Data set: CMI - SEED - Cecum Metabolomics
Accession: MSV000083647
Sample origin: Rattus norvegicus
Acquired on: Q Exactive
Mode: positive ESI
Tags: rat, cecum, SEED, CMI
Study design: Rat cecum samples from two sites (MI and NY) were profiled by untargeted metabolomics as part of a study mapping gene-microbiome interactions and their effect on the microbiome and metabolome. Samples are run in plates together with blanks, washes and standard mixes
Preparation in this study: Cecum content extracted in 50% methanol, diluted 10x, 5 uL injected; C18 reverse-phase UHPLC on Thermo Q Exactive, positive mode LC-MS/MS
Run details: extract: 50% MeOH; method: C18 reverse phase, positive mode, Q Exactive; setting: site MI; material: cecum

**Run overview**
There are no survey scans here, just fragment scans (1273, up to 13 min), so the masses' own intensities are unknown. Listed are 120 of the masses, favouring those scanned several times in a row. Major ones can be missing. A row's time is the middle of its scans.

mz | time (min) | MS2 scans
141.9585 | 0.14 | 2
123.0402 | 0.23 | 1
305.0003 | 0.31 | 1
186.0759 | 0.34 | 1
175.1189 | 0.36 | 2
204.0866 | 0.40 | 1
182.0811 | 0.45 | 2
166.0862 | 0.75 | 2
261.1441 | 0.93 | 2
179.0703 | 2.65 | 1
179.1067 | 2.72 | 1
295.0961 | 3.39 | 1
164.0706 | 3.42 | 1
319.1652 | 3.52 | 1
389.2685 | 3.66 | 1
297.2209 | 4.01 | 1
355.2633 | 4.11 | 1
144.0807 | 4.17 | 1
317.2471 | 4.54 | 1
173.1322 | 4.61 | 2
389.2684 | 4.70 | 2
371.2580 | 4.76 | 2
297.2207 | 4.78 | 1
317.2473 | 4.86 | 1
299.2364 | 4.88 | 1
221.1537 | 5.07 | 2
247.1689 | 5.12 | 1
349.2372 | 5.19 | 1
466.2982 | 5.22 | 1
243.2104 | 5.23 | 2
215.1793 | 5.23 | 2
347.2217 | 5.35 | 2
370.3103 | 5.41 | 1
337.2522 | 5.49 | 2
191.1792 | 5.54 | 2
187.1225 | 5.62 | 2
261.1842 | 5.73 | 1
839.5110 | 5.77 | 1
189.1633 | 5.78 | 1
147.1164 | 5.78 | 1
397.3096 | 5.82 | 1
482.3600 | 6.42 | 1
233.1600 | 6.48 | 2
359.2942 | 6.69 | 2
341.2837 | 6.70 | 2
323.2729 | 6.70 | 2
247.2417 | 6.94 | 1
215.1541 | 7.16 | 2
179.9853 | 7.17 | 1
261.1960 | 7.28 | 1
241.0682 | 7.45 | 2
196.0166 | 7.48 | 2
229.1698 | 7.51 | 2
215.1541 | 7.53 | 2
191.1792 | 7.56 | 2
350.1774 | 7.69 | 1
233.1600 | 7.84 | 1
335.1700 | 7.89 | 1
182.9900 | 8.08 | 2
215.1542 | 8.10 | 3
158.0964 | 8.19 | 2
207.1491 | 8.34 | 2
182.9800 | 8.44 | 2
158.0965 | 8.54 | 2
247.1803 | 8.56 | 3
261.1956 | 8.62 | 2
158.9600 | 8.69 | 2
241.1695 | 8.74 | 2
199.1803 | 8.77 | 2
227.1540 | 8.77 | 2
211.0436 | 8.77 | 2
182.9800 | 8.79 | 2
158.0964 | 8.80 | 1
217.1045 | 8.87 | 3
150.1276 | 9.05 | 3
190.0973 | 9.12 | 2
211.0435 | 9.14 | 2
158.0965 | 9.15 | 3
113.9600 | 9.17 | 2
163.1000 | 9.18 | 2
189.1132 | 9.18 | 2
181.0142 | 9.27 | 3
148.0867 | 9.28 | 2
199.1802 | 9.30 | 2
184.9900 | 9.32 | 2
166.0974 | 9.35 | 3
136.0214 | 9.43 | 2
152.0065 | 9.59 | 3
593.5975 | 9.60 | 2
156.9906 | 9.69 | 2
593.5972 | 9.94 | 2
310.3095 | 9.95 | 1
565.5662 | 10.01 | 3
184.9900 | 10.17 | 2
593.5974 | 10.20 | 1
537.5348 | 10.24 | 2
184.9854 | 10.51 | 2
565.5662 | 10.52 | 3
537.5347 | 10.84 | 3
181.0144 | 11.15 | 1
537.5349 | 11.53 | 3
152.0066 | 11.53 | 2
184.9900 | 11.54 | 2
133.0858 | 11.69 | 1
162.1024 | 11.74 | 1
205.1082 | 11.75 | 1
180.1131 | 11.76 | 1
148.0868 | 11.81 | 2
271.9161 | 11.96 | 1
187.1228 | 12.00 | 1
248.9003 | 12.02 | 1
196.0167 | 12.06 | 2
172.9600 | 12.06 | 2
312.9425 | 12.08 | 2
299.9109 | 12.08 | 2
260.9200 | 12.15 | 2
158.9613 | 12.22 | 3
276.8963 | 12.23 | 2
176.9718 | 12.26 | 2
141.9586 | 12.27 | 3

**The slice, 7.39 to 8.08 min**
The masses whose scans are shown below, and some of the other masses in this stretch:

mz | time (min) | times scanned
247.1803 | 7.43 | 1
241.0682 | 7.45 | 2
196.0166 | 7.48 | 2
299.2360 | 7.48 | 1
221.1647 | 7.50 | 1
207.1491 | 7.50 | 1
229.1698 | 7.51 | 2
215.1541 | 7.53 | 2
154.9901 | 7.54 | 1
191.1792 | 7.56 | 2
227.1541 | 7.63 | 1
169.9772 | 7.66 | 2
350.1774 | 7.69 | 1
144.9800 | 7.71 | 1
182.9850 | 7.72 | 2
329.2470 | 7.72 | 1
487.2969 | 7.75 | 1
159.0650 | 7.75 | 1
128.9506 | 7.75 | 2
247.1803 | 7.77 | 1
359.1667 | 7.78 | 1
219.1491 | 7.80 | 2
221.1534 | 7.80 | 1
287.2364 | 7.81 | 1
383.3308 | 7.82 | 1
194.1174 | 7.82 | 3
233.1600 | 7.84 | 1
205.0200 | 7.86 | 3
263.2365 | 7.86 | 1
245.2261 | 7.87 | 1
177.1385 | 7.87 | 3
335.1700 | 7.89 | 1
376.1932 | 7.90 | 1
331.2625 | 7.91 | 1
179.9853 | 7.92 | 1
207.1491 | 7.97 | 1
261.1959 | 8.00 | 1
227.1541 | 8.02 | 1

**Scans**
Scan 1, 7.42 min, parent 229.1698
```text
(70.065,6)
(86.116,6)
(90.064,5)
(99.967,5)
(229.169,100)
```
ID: Composition C15H21N2+; not identified further. This ion alone may not settle the call.

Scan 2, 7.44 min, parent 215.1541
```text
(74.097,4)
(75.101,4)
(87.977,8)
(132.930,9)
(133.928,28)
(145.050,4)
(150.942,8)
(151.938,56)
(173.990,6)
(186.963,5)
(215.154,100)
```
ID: Likely inorganic or metal-containing ion. (p = 0.80)

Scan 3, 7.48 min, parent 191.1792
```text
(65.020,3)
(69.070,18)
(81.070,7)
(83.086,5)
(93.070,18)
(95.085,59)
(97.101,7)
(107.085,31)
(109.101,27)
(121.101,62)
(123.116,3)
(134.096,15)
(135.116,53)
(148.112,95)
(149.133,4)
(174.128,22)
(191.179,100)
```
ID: Composition C14H23+; not identified further. (p = 1.00).
Annotated peaks: 191.179: C14H23+ precursor | 135.116: C10H15+ (loss of C4H8) | 121.101: C9H13+ (loss of C5H10) | 109.101: C8H13+ (loss of C6H10) | 107.085: C8H11+ (loss of C6H12) | 97.101: C7H13+ (loss of C7H10) | 95.085: C7H11+ (loss of C7H12) | 93.070: C7H9+ (loss of C7H14) | 83.086: C6H11+ (loss of C8H12) | 81.070: C6H9+ (loss of C8H14) | 69.070: C5H9+ (loss of C9H14)

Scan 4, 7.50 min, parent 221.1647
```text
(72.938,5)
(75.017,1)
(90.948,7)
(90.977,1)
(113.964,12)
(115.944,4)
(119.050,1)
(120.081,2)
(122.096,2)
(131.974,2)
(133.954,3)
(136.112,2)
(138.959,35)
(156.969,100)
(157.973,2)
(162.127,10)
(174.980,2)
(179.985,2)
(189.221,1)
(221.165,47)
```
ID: Likely inorganic or metal-containing ion. (p = 0.80)

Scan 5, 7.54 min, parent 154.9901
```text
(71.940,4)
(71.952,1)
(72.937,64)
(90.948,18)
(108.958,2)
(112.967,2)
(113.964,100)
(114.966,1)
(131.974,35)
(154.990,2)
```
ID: Likely inorganic or metal-containing ion. (p = 0.80)

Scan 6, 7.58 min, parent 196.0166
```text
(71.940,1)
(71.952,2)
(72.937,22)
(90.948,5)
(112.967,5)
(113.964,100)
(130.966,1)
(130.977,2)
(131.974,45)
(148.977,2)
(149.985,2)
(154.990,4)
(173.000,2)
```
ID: Likely inorganic or metal-containing ion. (p = 0.80)

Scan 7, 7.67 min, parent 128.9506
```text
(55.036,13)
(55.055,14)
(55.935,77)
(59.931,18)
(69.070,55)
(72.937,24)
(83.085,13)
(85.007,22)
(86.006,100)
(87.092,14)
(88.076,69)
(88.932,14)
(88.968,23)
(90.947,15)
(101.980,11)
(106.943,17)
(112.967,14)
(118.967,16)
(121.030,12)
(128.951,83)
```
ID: Probably not a sample metabolite as such: iron adduct ion, FeC2H3NO2+. This scan alone may not settle the call. (p = 0.95)

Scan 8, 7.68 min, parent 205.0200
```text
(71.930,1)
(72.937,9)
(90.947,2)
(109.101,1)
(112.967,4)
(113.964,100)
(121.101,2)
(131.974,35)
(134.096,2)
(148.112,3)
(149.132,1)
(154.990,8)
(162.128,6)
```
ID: Likely inorganic or metal-containing ion. (p = 0.80)

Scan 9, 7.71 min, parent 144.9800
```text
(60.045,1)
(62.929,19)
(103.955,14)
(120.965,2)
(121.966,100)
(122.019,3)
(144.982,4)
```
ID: Likely inorganic or metal-containing ion. This scan alone may not settle the call. (p = 0.78)

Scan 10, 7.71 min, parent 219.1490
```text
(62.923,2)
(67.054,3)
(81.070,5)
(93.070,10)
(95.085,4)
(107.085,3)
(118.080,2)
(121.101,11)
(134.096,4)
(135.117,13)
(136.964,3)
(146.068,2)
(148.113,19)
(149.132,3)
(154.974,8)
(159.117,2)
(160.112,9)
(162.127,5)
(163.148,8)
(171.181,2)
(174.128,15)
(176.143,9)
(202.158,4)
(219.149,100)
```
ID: Best ion formula, uncertain: C13H19N2O+. (p = 0.89).
Annotated peaks: 219.149: C13H19N2O+ precursor | 176.143: C12H18N+ (loss of HNCO) | 174.128: C12H16N+ (loss of CH3NO) | 163.148: C12H19+ (loss of CN2O) | 162.127: C11H16N+ (loss of C2H3NO) | 160.112: C11H14N+ (loss of C2H5NO) | 159.117: C12H15+ (loss of CH4N2O) | 149.132: C11H17+ (loss of C2H2N2O) | 148.113: C10H14N+ (loss of C3H5NO) | 135.117: C10H15+ (loss of C3H4N2O) | 134.096: C9H12N+ (loss of C4H7NO) | 121.101: C9H13+ (loss of C4H6N2O) | 107.085: C8H11+ (loss of C5H8N2O) | 95.085: C7H11+ (loss of C6H8N2O) | 93.070: C7H9+ (loss of C6H10N2O) | 81.070: C6H9+ (loss of C7H10N2O) | 67.054: C5H7+ (loss of C8H12N2O)

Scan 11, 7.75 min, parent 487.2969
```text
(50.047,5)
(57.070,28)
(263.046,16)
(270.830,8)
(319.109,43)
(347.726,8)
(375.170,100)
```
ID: Composition C29H44O4P+; not identified further.

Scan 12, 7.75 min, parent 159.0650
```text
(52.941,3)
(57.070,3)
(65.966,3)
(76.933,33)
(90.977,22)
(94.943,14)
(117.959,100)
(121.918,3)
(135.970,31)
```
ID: Likely inorganic or metal-containing ion. (p = 0.80)

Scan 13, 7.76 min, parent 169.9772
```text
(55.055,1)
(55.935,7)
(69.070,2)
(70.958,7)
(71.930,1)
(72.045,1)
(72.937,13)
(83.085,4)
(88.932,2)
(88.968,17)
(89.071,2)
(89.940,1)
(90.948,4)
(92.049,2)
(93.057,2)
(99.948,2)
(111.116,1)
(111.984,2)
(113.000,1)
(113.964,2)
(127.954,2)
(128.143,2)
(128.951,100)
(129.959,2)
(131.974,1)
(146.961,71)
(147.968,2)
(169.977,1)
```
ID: Likely inorganic or metal-containing ion. (p = 0.80)

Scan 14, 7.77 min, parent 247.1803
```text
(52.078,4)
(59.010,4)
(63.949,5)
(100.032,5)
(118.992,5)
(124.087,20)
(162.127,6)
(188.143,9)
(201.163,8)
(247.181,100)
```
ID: Best ion formula, uncertain: C15H23N2O+.

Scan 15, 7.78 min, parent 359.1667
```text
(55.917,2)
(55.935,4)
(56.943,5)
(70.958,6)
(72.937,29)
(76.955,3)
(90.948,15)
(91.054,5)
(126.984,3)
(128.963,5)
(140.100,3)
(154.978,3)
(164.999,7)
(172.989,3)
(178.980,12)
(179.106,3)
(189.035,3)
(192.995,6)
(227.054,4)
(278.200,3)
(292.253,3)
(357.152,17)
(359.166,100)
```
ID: Probably not a sample metabolite as such: iron adduct ion, FeC17H34NOCl+. (p = 0.75)

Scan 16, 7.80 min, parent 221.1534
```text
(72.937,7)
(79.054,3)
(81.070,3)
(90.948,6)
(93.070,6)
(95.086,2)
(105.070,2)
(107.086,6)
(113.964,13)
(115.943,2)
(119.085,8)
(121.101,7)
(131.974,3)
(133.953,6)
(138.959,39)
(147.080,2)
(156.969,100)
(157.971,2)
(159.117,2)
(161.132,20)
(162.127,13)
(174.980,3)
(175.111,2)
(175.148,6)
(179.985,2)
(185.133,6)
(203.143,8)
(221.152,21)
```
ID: Best ion formula, uncertain: C14H21O2+. This spectrum alone may not be enough to confirm it. Much of the strong signal is not assigned to this ion.

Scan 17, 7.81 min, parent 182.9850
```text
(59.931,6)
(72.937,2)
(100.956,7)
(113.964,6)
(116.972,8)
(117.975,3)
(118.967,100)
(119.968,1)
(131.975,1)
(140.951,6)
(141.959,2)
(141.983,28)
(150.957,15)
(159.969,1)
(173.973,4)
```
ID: Likely inorganic or metal-containing ion. (p = 0.80)

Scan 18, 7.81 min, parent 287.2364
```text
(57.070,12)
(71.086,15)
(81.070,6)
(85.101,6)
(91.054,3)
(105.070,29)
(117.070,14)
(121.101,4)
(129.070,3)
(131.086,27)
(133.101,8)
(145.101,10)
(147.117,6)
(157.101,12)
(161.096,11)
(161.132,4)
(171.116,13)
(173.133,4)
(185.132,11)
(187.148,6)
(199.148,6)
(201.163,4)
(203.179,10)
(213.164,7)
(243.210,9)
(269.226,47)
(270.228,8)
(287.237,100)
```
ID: Ion C20H31O+, likely [M+H-H2O]+ of C20H32O2; structure open. (p = 0.86).
Annotated peaks: 287.237: C20H31O+ precursor | 269.226: C20H29+ (loss of H2O) | 243.210: C18H27+ (loss of C2H4O) | 213.164: C16H21+ (loss of C4H10O) | 203.179: C15H23+ (loss of C5H8O) | 201.163: C15H21+ (loss of C5H10O) | 199.148: C15H19+ (loss of C5H12O) | 187.148: C14H19+ (loss of C6H12O) | 185.132: C14H17+ (loss of C6H14O) | 173.133: C13H17+ (loss of C7H14O) | 171.116: C13H15+ (loss of C7H16O) | 161.132: C12H17+ (loss of C8H14O) | 161.096: C11H13O+ (loss of C9H18) | 157.101: C12H13+ (loss of C8H18O) | 147.117: C11H15+ (loss of C9H16O) | 145.101: C11H13+ (loss of C9H18O) | 133.101: C10H13+ (loss of C10H18O) | 131.086: C10H11+ (loss of C10H20O) | 129.070: C10H9+ (loss of C10H22O) | 121.101: C9H13+ (loss of C11H18O) | 117.070: C9H9+ (loss of C11H22O) | 105.070: C8H9+ (loss of C12H22O) | 91.054: C7H7+ (loss of C13H24O) | 85.101: C6H13+ | 81.070: C6H9+ | 71.086: C5H11+ | 57.070: C4H9+

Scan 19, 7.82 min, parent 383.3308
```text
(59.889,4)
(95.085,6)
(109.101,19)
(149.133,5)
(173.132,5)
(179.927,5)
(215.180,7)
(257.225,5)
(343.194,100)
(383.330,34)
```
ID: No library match. No confident formula. By mass alone: 109.101 C8H13+, 95.085 C7H11+.

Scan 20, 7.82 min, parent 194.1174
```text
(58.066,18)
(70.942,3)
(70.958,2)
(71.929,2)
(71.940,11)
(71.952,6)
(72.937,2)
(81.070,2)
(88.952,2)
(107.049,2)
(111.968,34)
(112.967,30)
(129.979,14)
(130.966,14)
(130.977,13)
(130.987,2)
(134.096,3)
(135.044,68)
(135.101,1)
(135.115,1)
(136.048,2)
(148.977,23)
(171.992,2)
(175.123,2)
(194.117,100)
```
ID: Ion C11H16NO2+, likely [M]+ of C11H16NO2; structure open.

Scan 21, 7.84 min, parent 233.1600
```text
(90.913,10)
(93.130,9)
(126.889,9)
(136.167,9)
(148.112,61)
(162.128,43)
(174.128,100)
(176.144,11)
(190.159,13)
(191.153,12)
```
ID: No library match. No confident formula.

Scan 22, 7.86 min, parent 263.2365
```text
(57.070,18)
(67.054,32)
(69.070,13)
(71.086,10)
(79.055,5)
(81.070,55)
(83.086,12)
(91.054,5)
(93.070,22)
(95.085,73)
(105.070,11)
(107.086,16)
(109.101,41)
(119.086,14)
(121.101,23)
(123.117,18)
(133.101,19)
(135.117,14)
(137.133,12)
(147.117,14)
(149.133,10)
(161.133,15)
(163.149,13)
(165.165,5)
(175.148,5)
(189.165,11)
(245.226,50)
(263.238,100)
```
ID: Composition C18H31O+; not identified further. (p = 1.00). Likely class: Fatty Acyls.
Annotated peaks: 263.238: C18H31O+ precursor | 245.226: C18H29+ (loss of H2O) | 175.148: C13H19+ (loss of C5H12O) | 165.165: C12H21+ (loss of C6H10O) | 163.149: C12H19+ (loss of C6H12O) | 161.133: C12H17+ (loss of C6H14O) | 149.133: C11H17+ (loss of C7H14O) | 147.117: C11H15+ (loss of C7H16O) | 137.133: C10H17+ (loss of C8H14O) | 135.117: C10H15+ (loss of C8H16O) | 133.101: C10H13+ (loss of C8H18O) | 123.117: C9H15+ (loss of C9H16O) | 121.101: C9H13+ (loss of C9H18O) | 119.086: C9H11+ (loss of C9H20O) | 109.101: C8H13+ (loss of C10H18O) | 107.086: C8H11+ (loss of C10H20O) | 105.070: C8H9+ (loss of C10H22O) | 95.085: C7H11+ (loss of C11H20O) | 93.070: C7H9+ (loss of C11H22O) | 91.054: C7H7+ (loss of C11H24O) | 83.086: C6H11+ (loss of C12H20O) | 81.070: C6H9+ (loss of C12H22O) | 79.055: C6H7+ (loss of C12H24O) | 71.086: C5H11+ (loss of C13H20O) | 69.070: C5H9+ (loss of C13H22O) | 67.054: C5H7+ (loss of C13H24O) | 57.070: C4H9+

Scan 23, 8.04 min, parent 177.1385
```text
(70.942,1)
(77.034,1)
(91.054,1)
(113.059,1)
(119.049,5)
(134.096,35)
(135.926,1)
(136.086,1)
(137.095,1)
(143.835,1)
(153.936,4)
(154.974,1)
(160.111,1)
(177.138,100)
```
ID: Composition C11H17N2+; not identified further. This scan alone may not settle the call. (p = 0.98).
Annotated peaks: 177.138: C11H17N2+ precursor | 134.096: C9H12N+ (loss of C2H5N)
Candidates for C11H16N2 [M+H]+, with the chance of each: 1-methyl-3-phenylpiperazine, CN1CCNC(c2ccccc2)C1: 0.14 | 1-(3-Methylphenyl)piperazine, Cc1cccc(N2CCNCC2)c1: 0.09 | 1-(4-methylphenyl)piperazine, Cc1ccc(N2CCNCC2)cc1: 0.03 | none of these: 0.74

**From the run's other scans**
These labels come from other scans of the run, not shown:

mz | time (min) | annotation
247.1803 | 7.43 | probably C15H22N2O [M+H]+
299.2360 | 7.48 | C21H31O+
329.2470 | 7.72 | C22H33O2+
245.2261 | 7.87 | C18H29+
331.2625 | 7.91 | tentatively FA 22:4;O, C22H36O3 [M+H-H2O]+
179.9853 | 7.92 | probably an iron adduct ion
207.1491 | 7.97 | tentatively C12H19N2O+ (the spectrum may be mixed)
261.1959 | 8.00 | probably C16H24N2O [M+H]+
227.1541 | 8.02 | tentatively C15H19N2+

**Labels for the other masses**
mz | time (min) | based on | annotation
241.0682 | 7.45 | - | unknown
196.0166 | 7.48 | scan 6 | probably an inorganic or metal-containing ion
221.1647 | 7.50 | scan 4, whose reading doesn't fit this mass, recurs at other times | unknown (perhaps background, or a peak's tail)
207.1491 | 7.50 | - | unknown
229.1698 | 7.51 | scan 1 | probably C15H21N2+
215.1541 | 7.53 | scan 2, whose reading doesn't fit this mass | unknown
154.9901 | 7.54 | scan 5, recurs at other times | probably an inorganic or metal-containing ion (perhaps background, or a peak's tail)
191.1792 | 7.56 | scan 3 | C14H23+
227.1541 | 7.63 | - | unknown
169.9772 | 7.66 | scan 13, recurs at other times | probably an inorganic or metal-containing ion (perhaps background, or a peak's tail)
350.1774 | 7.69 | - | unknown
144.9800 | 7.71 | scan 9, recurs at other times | probably an inorganic or metal-containing ion (perhaps background, or a peak's tail)
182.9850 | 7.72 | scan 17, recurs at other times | probably an inorganic or metal-containing ion (perhaps background, or a peak's tail)
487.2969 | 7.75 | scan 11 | probably C29H44O4P+
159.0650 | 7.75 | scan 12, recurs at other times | probably an inorganic or metal-containing ion (perhaps background, or a peak's tail)
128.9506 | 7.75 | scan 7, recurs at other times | probably an iron adduct ion (perhaps background, or a peak's tail)
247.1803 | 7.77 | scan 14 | tentatively C15H23N2O+
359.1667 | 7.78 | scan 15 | probably an iron adduct ion
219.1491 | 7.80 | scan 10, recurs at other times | tentatively C13H19N2O+ (perhaps background, or a peak's tail)
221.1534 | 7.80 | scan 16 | tentatively C14H21O2+ (the spectrum may be mixed)
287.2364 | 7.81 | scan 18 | probably C20H32O2 [M+H-H2O]+
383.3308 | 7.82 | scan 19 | unknown
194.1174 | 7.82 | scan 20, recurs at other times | probably C11H16NO2 [M]+ (perhaps background, or a peak's tail)
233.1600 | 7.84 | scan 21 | unknown
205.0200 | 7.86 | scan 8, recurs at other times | probably an inorganic or metal-containing ion (perhaps background, or a peak's tail)
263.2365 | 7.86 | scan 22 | C18H31O+
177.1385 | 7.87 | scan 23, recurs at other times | probably C11H17N2+ (perhaps background, or a peak's tail)
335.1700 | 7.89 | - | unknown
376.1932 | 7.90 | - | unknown